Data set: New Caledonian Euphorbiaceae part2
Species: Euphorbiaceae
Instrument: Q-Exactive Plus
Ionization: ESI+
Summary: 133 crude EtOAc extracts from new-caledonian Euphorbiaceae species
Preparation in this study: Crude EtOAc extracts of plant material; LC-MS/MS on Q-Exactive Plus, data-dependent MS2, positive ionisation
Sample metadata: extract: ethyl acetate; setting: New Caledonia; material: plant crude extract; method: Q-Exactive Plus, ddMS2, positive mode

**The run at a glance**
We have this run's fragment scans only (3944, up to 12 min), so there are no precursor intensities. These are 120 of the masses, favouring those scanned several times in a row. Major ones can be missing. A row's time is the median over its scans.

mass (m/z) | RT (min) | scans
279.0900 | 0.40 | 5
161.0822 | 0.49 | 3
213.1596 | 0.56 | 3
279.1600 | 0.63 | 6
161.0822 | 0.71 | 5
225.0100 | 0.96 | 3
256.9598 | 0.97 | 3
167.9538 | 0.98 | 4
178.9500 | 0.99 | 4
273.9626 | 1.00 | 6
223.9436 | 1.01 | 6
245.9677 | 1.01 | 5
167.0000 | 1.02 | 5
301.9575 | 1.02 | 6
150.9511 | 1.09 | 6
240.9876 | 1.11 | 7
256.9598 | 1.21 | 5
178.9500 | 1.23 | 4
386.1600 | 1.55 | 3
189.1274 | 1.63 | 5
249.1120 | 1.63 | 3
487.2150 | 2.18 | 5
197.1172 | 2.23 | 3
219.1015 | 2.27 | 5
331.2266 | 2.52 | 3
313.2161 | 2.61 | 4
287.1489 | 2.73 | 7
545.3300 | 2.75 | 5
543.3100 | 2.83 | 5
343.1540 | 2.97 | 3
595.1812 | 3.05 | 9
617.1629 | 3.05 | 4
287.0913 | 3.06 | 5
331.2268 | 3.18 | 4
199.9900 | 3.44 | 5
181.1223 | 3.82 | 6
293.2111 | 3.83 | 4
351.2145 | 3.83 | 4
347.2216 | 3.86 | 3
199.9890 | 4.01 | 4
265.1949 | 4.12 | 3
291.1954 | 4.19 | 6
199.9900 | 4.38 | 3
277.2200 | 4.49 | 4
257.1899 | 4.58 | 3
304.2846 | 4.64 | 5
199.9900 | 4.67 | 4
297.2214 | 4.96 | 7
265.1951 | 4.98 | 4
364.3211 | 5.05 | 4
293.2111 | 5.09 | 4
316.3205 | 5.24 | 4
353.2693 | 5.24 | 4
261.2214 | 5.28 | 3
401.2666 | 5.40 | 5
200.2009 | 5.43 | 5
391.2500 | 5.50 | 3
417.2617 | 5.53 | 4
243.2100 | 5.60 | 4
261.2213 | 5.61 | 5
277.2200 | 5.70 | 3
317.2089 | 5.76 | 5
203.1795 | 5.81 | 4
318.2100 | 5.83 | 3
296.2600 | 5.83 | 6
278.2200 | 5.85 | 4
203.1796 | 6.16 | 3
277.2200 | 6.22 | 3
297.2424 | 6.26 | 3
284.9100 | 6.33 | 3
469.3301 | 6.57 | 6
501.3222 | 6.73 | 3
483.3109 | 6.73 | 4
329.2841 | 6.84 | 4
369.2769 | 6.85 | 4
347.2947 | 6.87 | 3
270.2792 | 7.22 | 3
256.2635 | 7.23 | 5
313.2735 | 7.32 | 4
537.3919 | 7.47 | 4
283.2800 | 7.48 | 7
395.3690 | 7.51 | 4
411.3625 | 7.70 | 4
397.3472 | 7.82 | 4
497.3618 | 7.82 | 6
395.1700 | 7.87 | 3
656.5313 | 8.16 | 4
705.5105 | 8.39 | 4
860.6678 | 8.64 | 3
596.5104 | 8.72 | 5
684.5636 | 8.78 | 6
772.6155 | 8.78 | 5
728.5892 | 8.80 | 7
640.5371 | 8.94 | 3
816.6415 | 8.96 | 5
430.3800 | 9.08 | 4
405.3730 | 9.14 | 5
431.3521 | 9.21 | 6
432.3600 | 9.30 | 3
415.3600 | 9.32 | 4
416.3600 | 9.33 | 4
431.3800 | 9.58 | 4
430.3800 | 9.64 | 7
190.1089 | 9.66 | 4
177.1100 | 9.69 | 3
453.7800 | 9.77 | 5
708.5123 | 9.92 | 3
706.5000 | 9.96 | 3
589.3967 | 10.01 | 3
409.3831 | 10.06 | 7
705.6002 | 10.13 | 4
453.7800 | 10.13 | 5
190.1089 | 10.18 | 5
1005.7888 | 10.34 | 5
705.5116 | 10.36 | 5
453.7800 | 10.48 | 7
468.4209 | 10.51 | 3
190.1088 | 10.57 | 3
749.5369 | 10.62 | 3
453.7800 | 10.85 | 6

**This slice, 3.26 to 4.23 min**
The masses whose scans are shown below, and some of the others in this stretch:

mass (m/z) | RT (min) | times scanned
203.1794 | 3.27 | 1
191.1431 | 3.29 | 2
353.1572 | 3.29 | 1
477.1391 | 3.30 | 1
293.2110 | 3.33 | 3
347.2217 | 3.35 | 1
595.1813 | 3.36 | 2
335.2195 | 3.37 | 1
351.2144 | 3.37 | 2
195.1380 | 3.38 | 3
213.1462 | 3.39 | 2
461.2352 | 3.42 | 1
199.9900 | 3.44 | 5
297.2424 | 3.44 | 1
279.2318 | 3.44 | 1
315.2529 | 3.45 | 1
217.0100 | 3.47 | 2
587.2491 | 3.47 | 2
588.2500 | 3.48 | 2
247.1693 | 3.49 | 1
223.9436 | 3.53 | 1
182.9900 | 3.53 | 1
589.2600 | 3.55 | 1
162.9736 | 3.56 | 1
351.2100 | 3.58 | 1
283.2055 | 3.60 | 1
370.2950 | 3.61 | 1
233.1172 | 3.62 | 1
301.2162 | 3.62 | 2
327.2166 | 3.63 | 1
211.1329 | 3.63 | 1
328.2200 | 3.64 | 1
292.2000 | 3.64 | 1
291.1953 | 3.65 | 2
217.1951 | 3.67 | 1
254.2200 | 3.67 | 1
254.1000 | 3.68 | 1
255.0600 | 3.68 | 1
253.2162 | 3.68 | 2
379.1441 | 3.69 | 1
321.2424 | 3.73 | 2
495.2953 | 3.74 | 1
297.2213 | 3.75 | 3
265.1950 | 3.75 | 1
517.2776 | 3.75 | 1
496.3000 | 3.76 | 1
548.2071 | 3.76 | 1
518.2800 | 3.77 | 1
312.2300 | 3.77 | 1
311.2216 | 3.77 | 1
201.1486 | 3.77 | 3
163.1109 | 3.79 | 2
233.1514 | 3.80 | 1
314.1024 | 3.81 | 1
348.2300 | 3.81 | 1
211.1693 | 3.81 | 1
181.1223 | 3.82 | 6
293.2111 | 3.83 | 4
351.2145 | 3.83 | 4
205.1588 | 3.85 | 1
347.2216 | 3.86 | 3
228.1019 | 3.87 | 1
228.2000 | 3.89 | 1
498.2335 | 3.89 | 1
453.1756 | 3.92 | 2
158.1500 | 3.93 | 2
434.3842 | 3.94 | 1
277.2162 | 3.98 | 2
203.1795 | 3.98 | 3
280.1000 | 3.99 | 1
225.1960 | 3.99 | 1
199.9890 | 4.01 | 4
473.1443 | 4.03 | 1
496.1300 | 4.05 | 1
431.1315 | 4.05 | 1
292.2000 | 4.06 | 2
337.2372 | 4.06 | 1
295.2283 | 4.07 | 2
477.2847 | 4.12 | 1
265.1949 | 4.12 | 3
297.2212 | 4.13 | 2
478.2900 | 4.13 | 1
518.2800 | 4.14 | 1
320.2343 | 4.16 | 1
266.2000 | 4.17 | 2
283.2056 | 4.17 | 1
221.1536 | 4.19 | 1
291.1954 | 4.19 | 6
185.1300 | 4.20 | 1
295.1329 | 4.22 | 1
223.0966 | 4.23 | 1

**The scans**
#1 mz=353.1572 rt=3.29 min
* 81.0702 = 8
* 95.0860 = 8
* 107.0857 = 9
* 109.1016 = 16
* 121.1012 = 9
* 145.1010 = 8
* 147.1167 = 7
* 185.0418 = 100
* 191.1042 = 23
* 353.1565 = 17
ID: Fragments with one fitting formula: 147.1167 C11H15+, 145.1010 C11H13+, 109.1016 C8H13+, 107.0857 C8H11+, 95.0860 C7H11+, 81.0702 C6H9+. No formula scored well. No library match.

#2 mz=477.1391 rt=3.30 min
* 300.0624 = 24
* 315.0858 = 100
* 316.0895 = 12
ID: No formula scored well. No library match.

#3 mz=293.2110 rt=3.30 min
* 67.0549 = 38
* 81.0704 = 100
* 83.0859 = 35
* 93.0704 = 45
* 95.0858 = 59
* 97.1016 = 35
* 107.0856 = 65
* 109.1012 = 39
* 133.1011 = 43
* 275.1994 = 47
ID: Lipid FA 18:3;O2 (C18H30O4, [M+H-H2O]+), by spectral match. Class: fatty acid.
Annotated peaks:
  m/z 67.0549 C5H7+
  m/z 81.0704 C6H9+
  m/z 83.0859 C6H11+
  m/z 93.0704 C7H9+
  m/z 95.0858 C7H11+ loss of C11H18O3
  m/z 97.1016 C7H13+ loss of C11H16O3
  m/z 107.0856 C8H11+ loss of C10H18O3
  m/z 109.1012 C8H13+ loss of C10H16O3

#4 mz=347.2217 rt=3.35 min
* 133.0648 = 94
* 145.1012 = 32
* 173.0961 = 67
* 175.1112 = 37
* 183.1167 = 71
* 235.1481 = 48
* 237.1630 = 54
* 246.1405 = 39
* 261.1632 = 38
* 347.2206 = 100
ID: Fragments with one fitting formula: 145.1012 C11H13+. No formula scored well. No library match.

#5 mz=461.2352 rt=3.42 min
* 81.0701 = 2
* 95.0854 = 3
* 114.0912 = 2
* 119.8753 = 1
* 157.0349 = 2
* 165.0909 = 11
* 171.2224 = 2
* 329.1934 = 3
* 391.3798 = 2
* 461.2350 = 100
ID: Fragments with one fitting formula: 114.0912 C6H12NO+, 95.0854 C7H11+, 81.0701 C6H9+. No formula scored well. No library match.

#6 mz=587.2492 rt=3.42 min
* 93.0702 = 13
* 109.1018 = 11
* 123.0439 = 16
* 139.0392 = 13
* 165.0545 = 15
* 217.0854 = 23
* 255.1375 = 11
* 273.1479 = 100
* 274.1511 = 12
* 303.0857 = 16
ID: Fragments with one fitting formula: 139.0392 C7H7O3+, 123.0439 C7H7O2+, 109.1018 C8H13+, 93.0702 C7H9+. No formula scored well. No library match.

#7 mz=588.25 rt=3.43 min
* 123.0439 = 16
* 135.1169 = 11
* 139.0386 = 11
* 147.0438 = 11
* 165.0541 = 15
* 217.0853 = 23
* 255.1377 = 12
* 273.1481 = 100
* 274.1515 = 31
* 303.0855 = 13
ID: Ion formula probably C31H39O11+. What was isolated is the M+1 isotope of that ion.

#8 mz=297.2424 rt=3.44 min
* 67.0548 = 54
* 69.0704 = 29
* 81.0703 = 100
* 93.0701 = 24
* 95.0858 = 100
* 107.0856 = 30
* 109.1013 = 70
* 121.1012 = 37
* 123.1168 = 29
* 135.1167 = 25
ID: [M+H]+ of FA 18:2;O, C18H32O3; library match, given at the level the spectrum supports. (fatty acid).
Annotated peaks:
  m/z 67.0548 C5H7+
  m/z 69.0704 C5H9+
  m/z 81.0703 C6H9+
  m/z 93.0701 C7H9+
  m/z 95.0858 C7H11+
  m/z 107.0856 C8H11+ loss of C10H22O3
  m/z 109.1013 C8H13+ loss of C10H20O3
  m/z 123.1168 C9H15+ loss of C9H18O3
  m/z 135.1167 C10H15+ loss of C8H18O3

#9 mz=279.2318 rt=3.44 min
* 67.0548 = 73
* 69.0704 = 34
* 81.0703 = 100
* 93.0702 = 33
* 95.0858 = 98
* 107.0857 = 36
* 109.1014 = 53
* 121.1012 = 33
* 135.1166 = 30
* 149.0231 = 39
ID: [M+H-H2O]+ of FA 18:2;O, C18H32O3; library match, given at the level the spectrum supports. Belongs to fatty acid.
Annotated peaks:
  m/z 67.0548 C5H7+
  m/z 69.0704 C5H9+
  m/z 81.0703 C6H9+ loss of C12H22O2
  m/z 93.0702 C7H9+ loss of C11H22O2
  m/z 95.0858 C7H11+ loss of C11H20O2
  m/z 107.0857 C8H11+ loss of C10H20O2
  m/z 109.1014 C8H13+ loss of C10H18O2
  m/z 135.1166 C10H15+ loss of C8H16O2

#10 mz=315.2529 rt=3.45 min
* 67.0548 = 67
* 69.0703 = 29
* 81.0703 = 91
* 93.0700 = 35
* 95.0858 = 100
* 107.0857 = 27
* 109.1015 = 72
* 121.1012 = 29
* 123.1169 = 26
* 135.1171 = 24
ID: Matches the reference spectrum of FA 18:1;O2: C18H34O4, ion [M+H]+. Compound class: fatty acid.
Annotated peaks:
  m/z 67.0548 C5H7+
  m/z 69.0703 C5H9+
  m/z 81.0703 C6H9+
  m/z 93.0700 C7H9+
  m/z 95.0858 C7H11+
  m/z 107.0857 C8H11+
  m/z 109.1015 C8H13+
  m/z 123.1169 C9H15+ loss of C9H20O4
  m/z 135.1171 C10H15+

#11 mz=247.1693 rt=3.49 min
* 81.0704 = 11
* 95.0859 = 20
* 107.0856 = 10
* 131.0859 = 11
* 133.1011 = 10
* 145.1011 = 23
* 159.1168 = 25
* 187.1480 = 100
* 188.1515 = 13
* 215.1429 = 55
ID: Fragments with one fitting formula: 159.1168 C12H15+, 145.1011 C11H13+, 131.0859 C10H11+, 107.0856 C8H11+, 95.0859 C7H11+, 81.0704 C6H9+. No formula scored well. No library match.

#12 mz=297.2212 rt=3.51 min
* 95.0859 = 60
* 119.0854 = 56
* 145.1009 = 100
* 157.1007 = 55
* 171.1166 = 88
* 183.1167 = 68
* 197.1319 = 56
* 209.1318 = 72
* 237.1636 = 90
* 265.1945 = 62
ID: Fragments with one fitting formula: 171.1166 C13H15+, 145.1009 C11H13+, 119.0854 C9H11+, 95.0859 C7H11+. No formula scored well. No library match.

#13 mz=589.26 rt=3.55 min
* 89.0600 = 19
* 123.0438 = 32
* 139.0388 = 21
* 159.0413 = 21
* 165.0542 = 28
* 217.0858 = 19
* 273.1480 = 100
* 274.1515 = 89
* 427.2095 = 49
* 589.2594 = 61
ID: Fragments with one fitting formula: 139.0388 C7H7O3+, 89.0600 C4H9O2+. Possible markers: 89.0600 (polyethylene glycol unit). No formula scored well. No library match.

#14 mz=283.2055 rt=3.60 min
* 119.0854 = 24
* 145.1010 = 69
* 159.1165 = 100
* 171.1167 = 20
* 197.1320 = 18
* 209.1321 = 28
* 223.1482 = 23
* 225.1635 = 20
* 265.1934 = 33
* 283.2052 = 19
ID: Fragments with one fitting formula: 171.1167 C13H15+, 159.1165 C12H15+, 145.1010 C11H13+, 119.0854 C9H11+. No formula scored well. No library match.

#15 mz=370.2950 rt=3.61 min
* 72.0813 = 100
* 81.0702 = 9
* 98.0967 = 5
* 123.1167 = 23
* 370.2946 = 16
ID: Putatively Methyl 1,2,2,6,6-pentamethyl-4-piperidinyl sebacate (C21H39NO4, [M+H]+): COC(=O)CCCCCCCCC(=O)OC1CC(C)(C)N(C)C(C)(C)C1.
Annotated peaks:
  m/z 72.0813 C4H10N+
  m/z 81.0702 C6H9+
  m/z 98.0967 C6H12N+
  m/z 123.1167 C9H15+
  m/z 370.2946 C21H40NO4+ precursor

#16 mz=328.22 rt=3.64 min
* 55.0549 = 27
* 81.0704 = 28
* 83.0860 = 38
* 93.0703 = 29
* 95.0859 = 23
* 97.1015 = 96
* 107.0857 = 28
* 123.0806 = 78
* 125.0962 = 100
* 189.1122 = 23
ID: The ion is C18H31O5+. What was isolated is the M+1 isotope of that ion.

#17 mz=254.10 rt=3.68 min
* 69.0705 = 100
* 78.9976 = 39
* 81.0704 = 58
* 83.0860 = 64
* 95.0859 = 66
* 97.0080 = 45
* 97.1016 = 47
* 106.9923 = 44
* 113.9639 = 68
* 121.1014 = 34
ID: Fragments with one fitting formula: 97.1016 C7H13+, 95.0859 C7H11+, 83.0860 C6H11+, 81.0704 C6H9+, 69.0705 C5H9+. No formula scored well. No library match.

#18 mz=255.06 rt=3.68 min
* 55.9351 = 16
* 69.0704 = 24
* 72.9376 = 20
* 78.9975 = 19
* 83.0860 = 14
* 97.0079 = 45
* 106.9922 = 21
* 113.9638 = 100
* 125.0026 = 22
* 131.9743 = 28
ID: Fragments with one fitting formula: 69.0704 C5H9+. No formula scored well. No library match.

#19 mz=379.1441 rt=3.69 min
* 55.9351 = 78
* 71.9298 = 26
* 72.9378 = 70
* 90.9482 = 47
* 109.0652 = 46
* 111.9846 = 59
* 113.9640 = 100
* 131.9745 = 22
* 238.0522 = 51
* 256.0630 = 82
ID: Reads as iron adduct ion (FeC18H29NO4+).

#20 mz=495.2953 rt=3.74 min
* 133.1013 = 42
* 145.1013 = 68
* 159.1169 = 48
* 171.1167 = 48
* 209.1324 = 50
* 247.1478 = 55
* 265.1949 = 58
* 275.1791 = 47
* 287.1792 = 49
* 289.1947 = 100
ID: Fragments with one fitting formula: 171.1167 C13H15+, 159.1169 C12H15+, 145.1013 C11H13+. No formula scored well. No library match.

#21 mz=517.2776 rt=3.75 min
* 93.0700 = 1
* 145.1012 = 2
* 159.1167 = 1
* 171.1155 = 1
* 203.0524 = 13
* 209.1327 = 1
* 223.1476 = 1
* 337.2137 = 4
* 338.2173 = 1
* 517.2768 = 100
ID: Fragments with one fitting formula: 145.1012 C11H13+. No formula scored well. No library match.

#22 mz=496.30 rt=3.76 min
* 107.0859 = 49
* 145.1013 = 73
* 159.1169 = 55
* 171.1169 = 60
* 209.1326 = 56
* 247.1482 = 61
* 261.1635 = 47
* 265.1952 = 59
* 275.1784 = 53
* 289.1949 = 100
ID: Fragments with one fitting formula: 171.1169 C13H15+, 159.1169 C12H15+, 145.1013 C11H13+, 107.0859 C8H11+. No formula scored well. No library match.

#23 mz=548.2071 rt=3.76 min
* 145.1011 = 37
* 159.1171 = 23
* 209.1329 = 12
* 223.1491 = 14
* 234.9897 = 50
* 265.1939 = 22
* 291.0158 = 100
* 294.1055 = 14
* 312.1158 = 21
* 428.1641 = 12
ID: Fragments with one fitting formula: 159.1171 C12H15+, 145.1011 C11H13+. No formula scored well. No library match.

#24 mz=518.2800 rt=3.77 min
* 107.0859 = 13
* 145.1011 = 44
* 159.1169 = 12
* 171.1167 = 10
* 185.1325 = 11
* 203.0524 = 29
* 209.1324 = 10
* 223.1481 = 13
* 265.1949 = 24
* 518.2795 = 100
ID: Ion formula probably C27H42NaO8+. What was isolated is the M+1 isotope of that ion.

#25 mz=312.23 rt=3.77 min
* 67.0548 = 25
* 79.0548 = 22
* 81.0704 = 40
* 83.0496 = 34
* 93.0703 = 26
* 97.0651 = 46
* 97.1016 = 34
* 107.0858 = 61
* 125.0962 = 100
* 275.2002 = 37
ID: Fragments with one fitting formula: 125.0962 C8H13O+, 107.0858 C8H11+, 97.1016 C7H13+, 97.0651 C6H9O+, 93.0703 C7H9+, 83.0496 C5H7O+, 81.0704 C6H9+, 79.0548 C6H7+, 67.0548 C5H7+. No formula scored well. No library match.

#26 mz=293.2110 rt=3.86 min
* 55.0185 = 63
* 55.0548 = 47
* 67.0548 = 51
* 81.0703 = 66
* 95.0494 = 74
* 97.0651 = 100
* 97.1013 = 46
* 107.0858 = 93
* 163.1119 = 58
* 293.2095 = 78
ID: C18H30O4, seen as [M+H-H2O]+: FA 18:3;O2. (fatty acid).
Annotated peaks:
  m/z 55.0185 C3H3O+
  m/z 55.0548 C4H7+
  m/z 67.0548 C5H7+
  m/z 81.0703 C6H9+
  m/z 95.0494 C6H7O+ loss of C12H22O2
  m/z 97.0651 C6H9O+ loss of C12H20O2
  m/z 97.1013 C7H13+ loss of C11H16O3
  m/z 107.0858 C8H11+ loss of C10H18O3
  m/z 163.1119 C11H15O+ loss of C7H14O2
  m/z 293.2095 C18H29O3+ precursor

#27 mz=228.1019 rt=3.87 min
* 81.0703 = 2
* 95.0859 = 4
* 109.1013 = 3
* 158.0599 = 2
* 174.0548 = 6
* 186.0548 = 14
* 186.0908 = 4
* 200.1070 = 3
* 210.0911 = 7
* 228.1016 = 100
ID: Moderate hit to Flindersine, CC1(C)C=Cc2c(c3ccccc3[nH]c2=O)O1; C14H13NO2 as [M+H]+. The formula is firmer than the structure. Class: Organoheterocyclic compounds > Quinolines and derivatives.
Annotated peaks:
  m/z 158.0599 C10H8NO+ loss of C4H6O
  m/z 174.0548 C10H8NO2+ loss of C4H6
  m/z 186.0548 C11H8NO2+ loss of C3H6
  m/z 186.0908 C12H12NO+ loss of C2H2O
  m/z 200.1070 C13H14NO+ loss of CO
  m/z 210.0911 C14H12NO+ loss of H2O
  m/z 228.1016 C14H14NO2+ precursor

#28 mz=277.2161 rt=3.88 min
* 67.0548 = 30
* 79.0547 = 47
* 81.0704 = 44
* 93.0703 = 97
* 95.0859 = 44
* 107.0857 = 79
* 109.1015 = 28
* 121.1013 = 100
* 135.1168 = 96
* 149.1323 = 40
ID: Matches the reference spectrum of FA 18:3;O: C18H30O3, ion [M+H-H2O]+. Class: fatty acid.
Annotated peaks:
  m/z 67.0548 C5H7+
  m/z 79.0547 C6H7+ loss of C12H22O2
  m/z 81.0704 C6H9+ loss of C12H20O2
  m/z 93.0703 C7H9+ loss of C11H20O2
  m/z 95.0859 C7H11+ loss of C11H18O2
  m/z 107.0857 C8H11+ loss of C10H18O2
  m/z 109.1015 C8H13+ loss of C10H16O2
  m/z 135.1168 C10H15+ loss of C8H14O2
  m/z 149.1323 C11H17+ loss of C7H12O2

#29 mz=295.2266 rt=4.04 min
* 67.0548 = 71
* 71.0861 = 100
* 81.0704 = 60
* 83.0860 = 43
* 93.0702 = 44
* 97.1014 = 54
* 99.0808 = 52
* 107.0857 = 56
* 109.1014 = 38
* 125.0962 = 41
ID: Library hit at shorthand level: FA 18:3;O | C18H30O3 | [M+H]+. The places of the oxygens and of any double bond are not determined. (fatty acid).
Annotated peaks:
  m/z 67.0548 C5H7+
  m/z 71.0861 C5H11+
  m/z 81.0704 C6H9+
  m/z 83.0860 C6H11+
  m/z 93.0702 C7H9+
  m/z 97.1014 C7H13+ loss of C11H18O3
  m/z 99.0808 C6H11O+ loss of C12H20O2
  m/z 107.0857 C8H11+ loss of C10H20O3
  m/z 109.1014 C8H13+ loss of C10H18O3
  m/z 125.0962 C8H13O+ loss of C10H18O2

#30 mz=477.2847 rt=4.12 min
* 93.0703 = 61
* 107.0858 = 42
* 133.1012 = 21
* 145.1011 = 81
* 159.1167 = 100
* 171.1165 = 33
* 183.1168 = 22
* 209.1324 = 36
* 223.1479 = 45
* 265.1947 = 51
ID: Fragments with one fitting formula: 159.1167 C12H15+, 145.1011 C11H13+, 107.0858 C8H11+, 93.0703 C7H9+. No formula scored well. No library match.

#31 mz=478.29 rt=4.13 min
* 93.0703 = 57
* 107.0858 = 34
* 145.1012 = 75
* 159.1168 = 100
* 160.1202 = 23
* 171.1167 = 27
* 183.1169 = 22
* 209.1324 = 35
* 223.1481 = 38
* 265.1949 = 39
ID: Fragments with one fitting formula: 171.1167 C13H15+, 159.1168 C12H15+, 145.1012 C11H13+, 107.0858 C8H11+, 93.0703 C7H9+. No formula scored well. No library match.

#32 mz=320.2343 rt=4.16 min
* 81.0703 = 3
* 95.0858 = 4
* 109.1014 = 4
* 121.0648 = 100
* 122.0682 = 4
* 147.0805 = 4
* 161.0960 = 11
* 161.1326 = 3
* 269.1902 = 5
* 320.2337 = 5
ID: Fragments with one fitting formula: 161.0960 C11H13O+, 121.0648 C8H9O+. No formula scored well. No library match.

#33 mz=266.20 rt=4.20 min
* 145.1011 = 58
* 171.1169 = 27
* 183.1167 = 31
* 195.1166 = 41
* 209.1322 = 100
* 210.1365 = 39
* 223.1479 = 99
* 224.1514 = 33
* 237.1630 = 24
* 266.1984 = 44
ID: No formula scored well. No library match.

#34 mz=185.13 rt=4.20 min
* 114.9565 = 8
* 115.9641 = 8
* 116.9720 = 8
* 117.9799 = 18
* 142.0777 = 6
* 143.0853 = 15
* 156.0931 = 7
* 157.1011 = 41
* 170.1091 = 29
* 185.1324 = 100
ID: No formula scored well. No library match.

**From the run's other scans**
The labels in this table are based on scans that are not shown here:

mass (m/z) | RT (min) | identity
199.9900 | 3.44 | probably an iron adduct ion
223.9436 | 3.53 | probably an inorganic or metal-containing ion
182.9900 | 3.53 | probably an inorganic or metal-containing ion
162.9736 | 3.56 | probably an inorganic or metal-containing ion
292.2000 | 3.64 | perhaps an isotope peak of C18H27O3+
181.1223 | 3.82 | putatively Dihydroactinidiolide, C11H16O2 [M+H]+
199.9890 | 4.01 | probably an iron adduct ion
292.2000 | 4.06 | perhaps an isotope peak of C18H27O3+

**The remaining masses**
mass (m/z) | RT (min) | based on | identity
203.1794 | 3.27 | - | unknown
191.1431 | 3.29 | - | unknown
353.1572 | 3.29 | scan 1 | unknown
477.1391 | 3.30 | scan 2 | unknown
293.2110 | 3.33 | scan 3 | putatively FA 18:3;O2, C18H30O4 [M+H-H2O]+
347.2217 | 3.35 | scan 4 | unknown
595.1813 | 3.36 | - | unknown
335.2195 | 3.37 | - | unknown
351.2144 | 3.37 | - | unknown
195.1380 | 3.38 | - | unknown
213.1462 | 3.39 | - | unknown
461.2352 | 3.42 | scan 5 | unknown
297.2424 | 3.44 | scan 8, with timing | putatively FA 18:2;O, C18H32O3 [M+H]+, though it may just be [M+H-H2O]+ of the molecule that gives 315.2529 (putatively FA 18:1;O2)
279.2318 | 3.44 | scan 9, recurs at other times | putatively FA 18:2;O, C18H32O3 [M+H-H2O]+ (perhaps background, or a peak's tail)
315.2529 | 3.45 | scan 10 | putatively FA 18:1;O2, C18H34O4 [M+H]+
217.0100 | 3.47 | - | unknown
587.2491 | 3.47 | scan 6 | unknown
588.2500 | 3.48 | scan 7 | perhaps an isotope peak of C31H39O11+
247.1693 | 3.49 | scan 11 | unknown
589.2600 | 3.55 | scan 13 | unknown
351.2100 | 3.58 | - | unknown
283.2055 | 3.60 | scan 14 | unknown
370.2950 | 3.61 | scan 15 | putatively Methyl 1,2,2,6,6-pentamethyl-4-piperidinyl sebacate, C21H39NO4 [M+H]+, usually a lab contaminant
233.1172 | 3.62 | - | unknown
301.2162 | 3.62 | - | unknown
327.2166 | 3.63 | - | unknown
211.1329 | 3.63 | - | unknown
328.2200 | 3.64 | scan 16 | perhaps an isotope peak of C18H31O5+
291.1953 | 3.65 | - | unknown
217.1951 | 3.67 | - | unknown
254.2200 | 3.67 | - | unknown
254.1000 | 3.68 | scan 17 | unknown
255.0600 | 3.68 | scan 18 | unknown
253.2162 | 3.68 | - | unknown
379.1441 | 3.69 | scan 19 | probably an iron adduct ion
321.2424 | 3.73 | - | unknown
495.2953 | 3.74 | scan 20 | unknown
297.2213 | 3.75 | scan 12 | unknown
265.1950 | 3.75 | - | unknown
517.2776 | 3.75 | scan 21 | unknown
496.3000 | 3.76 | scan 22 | unknown
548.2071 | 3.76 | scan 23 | unknown
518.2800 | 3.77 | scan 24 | perhaps an isotope peak of C27H42NaO8+
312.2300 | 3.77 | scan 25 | unknown
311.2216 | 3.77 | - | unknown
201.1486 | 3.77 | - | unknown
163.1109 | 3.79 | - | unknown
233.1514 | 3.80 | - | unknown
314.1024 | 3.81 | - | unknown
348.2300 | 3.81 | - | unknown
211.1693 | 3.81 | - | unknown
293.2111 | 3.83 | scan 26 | putatively FA 18:3;O2, C18H30O4 [M+H-H2O]+
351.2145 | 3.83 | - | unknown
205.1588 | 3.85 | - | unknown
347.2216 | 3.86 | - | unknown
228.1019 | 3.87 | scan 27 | tentatively Flindersine or an isomer, C14H13NO2 [M+H]+
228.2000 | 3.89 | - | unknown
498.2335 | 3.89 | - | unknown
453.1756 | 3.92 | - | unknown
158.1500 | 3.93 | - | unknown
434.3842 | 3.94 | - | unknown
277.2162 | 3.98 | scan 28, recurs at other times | putatively FA 18:3;O, C18H30O3 [M+H-H2O]+ (perhaps background, or a peak's tail)
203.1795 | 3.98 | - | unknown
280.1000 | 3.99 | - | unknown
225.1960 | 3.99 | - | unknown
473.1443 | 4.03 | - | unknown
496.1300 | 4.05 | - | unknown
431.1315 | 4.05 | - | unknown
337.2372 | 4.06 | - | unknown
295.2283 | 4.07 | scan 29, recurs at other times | putatively FA 18:3;O, C18H30O3 [M+H]+ (perhaps background, or a peak's tail)
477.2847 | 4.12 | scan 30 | unknown
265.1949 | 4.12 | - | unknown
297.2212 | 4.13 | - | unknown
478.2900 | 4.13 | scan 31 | unknown
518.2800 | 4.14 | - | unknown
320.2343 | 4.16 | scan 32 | unknown
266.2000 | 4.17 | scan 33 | unknown
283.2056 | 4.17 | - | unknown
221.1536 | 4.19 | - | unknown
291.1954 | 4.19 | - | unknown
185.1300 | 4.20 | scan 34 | unknown
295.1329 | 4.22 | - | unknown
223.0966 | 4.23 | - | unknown